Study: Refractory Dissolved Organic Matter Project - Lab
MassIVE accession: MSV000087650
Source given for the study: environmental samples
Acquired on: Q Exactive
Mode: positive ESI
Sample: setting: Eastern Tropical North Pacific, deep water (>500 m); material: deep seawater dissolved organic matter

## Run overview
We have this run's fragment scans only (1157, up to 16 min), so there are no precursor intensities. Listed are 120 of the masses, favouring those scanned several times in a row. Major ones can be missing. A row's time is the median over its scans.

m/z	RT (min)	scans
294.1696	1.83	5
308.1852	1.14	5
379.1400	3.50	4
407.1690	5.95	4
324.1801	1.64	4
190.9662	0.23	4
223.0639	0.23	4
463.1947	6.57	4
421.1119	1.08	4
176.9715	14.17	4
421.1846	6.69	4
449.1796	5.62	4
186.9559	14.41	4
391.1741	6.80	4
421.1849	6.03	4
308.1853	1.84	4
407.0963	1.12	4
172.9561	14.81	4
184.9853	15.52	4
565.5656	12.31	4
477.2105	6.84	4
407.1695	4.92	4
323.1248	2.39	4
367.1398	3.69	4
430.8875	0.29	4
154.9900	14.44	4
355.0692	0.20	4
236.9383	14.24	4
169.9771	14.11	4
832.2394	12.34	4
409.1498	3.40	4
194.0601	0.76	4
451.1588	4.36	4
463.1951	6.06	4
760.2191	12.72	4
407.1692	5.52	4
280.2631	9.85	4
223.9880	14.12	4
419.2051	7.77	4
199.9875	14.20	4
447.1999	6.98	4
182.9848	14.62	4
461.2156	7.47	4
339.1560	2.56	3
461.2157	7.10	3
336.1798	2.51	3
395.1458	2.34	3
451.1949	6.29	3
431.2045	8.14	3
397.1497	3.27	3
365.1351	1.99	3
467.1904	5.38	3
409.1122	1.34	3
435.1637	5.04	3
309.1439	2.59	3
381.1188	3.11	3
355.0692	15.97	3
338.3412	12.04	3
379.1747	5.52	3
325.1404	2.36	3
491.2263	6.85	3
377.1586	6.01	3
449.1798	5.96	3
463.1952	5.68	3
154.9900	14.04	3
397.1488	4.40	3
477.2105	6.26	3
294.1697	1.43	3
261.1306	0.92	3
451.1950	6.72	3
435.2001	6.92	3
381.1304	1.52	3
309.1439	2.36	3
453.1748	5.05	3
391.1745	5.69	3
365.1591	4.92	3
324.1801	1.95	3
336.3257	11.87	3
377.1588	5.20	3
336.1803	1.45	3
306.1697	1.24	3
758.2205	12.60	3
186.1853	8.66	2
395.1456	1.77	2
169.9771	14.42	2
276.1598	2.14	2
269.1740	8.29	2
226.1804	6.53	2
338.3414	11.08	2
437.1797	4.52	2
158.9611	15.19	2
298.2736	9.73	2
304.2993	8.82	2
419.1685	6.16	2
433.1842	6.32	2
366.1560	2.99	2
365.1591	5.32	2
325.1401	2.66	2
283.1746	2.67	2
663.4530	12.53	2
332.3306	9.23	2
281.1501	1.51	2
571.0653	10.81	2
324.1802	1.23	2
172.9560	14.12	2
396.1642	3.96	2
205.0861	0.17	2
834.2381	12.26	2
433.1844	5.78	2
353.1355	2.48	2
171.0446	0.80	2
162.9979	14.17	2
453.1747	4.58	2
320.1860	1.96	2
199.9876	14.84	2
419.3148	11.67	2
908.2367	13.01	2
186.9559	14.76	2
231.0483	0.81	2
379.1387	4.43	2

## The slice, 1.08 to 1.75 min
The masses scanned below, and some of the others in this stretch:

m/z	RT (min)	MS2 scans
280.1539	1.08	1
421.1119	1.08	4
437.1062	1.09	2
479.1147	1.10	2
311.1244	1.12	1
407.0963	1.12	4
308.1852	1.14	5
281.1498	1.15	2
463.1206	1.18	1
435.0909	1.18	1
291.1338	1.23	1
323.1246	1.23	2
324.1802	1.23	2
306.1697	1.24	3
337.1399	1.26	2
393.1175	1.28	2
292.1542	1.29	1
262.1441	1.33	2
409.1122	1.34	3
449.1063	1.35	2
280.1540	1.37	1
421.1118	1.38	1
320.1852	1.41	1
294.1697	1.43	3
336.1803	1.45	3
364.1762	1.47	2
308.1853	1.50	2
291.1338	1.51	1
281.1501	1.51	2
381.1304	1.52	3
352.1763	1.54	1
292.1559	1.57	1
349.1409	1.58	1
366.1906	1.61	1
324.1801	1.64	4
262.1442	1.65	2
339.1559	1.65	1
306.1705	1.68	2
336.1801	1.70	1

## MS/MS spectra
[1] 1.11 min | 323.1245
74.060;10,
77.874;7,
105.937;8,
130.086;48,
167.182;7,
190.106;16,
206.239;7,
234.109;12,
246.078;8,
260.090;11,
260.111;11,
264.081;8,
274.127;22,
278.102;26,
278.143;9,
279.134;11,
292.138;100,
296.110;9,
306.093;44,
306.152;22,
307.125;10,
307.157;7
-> Tentative composition C15H19N2O6+. A better scan would help confirm this. Much of the strong signal is not assigned to this ion.

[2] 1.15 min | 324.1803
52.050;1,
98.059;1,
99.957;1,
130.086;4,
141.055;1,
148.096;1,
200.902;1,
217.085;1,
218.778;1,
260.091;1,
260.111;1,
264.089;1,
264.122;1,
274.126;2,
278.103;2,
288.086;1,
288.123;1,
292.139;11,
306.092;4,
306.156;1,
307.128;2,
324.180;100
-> Tentative composition C17H26NO5+. The call may need more than this one scan.

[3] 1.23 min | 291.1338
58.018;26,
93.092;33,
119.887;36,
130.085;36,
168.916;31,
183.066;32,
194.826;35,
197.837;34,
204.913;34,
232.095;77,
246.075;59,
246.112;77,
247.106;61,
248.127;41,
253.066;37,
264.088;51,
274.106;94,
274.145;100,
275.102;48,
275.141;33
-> Tentative composition C15H19N2O4+. A better scan would help confirm this.

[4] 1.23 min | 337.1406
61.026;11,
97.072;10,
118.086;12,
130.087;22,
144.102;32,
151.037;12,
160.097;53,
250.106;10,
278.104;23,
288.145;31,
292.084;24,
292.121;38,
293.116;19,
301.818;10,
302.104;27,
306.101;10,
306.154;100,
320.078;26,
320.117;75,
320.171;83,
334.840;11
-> Low-mass fragments fit 160.097 C7H14NO3+, 144.102 C7H14NO2+, 118.086 C5H12NO2+.

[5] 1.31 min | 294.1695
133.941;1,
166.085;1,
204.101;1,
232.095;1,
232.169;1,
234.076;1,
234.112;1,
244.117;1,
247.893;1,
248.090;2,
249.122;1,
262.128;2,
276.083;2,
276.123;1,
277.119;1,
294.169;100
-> Reads as metal adduct ion. A better scan would help confirm this. Confidence 0.70.

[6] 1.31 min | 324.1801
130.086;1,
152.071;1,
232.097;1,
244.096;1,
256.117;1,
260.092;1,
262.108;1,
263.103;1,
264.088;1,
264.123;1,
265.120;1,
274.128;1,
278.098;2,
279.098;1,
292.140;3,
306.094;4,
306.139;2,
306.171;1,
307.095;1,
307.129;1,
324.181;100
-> Losses from the precursor: C5H8 to 256.117. Low-mass fragments fit 130.086 C6H12NO2+.

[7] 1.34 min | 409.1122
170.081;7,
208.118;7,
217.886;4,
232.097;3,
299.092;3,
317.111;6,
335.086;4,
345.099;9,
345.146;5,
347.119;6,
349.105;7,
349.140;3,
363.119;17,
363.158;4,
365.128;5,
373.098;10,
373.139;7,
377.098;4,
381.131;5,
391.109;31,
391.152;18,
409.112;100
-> Low-mass fragments fit 170.081 C8H12NO3+.

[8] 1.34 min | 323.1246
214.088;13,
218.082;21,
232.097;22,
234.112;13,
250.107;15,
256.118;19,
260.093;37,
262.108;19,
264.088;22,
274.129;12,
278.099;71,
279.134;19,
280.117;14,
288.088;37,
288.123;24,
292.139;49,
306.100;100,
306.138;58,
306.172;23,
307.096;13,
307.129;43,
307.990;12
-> Losses from the precursor: H2O + NH3 to 288.088, CO2 to 279.134.

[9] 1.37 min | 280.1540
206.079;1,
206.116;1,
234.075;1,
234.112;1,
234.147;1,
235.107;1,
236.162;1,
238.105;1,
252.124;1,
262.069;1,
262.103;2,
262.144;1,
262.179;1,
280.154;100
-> Ion formula C15H22NO4+; adduct and structure open.

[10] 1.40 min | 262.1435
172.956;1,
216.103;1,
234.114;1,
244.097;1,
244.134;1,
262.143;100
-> Tentative composition C15H20NO3+. A better scan would help confirm this.

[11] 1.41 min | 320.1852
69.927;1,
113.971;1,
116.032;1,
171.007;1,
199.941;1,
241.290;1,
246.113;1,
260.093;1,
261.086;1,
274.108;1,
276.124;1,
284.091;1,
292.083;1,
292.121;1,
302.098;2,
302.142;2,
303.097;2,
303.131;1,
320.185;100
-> Tentative composition C18H26NO4+. This ion alone may not settle the call.

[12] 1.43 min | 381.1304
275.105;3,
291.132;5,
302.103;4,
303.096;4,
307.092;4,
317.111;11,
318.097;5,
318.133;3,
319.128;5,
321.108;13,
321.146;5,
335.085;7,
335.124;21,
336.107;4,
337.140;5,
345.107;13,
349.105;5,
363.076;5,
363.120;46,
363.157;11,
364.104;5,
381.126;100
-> Reads as metal adduct ion. Confidence 0.64.

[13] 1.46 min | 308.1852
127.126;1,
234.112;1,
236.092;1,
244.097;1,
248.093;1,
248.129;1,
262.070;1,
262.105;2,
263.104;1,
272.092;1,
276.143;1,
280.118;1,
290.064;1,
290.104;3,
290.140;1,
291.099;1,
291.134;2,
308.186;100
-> Reads as metal adduct ion. A better scan would help confirm this. Confidence 0.78.

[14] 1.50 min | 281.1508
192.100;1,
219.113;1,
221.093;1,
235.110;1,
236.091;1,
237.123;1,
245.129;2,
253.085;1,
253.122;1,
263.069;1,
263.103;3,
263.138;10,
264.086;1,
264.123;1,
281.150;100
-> Losses from the precursor: NH3 to 264.123, 2 H2O to 245.129, C2H6O to 235.110.

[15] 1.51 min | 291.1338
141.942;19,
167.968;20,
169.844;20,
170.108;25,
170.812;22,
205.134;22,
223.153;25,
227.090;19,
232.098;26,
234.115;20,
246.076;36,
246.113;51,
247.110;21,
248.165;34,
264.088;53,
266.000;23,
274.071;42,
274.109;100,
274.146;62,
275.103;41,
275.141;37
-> Tentative composition C15H19N2O4+. A better scan would help confirm this.

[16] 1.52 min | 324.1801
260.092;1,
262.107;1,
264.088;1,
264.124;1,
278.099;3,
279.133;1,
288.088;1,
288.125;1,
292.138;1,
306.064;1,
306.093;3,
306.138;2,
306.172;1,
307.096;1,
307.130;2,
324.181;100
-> Tentative composition C17H26NO5+. The call may need more than this one scan.

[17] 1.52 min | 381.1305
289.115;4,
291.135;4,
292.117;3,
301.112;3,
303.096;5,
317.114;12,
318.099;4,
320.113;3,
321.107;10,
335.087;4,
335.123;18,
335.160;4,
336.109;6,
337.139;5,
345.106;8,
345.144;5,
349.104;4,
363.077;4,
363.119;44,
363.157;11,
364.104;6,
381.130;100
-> Reads as metal adduct ion. Confidence 0.64.

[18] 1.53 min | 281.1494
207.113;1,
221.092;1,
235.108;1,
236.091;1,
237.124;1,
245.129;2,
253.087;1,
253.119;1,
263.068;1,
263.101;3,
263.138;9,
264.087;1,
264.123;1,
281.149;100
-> Tentative composition C14H21N2O4+. The call may need more than this one scan. Confidence 0.68.
Fragment ions:
221.092 = C11H13N2O3+ (C3H8O lost)
236.091 = C12H14NO4+ (C2H7N lost)
245.129 = C14H17N2O2+ (2 H2O lost)
263.138 = C14H19N2O3+ (H2O lost)
281.149 = C14H21N2O4+ (precursor)

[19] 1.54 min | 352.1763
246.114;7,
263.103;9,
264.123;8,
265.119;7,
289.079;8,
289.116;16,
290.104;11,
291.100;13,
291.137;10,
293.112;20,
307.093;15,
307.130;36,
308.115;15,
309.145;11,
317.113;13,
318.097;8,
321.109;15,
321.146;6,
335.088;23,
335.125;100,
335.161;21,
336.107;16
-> Reads as metal adduct ion. A better scan would help confirm this. Confidence 0.72.

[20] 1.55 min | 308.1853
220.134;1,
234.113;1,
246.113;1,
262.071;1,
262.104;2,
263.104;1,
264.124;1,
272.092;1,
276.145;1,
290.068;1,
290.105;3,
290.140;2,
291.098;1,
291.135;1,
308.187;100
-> Likely calcium adduct ion: CaC12H29N4ONa+. Confidence 0.60.

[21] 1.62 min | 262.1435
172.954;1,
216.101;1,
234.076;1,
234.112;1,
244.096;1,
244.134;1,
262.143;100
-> Ion formula C15H20NO3+; adduct and structure open. A better scan would help confirm this.

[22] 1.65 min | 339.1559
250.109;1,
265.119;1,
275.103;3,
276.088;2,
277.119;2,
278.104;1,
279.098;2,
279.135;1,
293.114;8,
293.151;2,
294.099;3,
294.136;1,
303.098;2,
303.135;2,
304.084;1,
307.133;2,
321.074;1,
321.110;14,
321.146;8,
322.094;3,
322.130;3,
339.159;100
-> Losses from the precursor: 2 H2O to 303.135, CH2O2 to 293.151, C2H6O to 293.114.

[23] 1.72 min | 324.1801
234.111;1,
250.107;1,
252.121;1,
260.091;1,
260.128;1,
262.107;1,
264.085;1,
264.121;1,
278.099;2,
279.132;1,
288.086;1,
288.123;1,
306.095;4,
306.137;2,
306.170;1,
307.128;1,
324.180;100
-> Tentative composition C17H26NO5+. The call may need more than this one scan.

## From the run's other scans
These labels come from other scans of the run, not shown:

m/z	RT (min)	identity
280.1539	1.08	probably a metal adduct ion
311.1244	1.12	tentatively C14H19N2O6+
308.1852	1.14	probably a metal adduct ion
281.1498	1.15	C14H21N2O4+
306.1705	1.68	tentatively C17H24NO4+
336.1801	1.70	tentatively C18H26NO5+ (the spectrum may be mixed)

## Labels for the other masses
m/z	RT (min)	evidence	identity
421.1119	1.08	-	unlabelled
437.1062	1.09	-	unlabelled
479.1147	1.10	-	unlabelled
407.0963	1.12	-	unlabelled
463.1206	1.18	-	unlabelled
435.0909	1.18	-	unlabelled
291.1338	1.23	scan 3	tentatively C15H19N2O4+
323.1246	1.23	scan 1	tentatively C15H19N2O6+ (the spectrum may be mixed)
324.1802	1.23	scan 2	tentatively C17H26NO5+
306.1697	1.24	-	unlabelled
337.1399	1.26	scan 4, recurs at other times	unlabelled (perhaps background, or a peak's tail)
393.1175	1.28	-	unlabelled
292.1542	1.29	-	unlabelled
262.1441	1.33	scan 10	tentatively C15H20NO3+
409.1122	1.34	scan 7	unlabelled
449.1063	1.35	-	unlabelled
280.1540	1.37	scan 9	probably C15H22NO4+
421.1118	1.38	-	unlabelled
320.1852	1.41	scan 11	tentatively C18H26NO4+
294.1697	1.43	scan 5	probably a metal adduct ion
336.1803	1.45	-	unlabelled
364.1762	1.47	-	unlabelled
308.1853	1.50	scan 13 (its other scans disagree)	probably a metal adduct ion
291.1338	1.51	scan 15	tentatively C15H19N2O4+
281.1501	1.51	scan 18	tentatively C14H21N2O4+
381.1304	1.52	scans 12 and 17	probably a metal adduct ion
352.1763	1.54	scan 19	probably a metal adduct ion
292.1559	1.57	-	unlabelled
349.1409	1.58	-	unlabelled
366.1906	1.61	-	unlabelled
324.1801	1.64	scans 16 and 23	tentatively C17H26NO5+
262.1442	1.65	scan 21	probably C15H20NO3+
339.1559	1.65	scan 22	unlabelled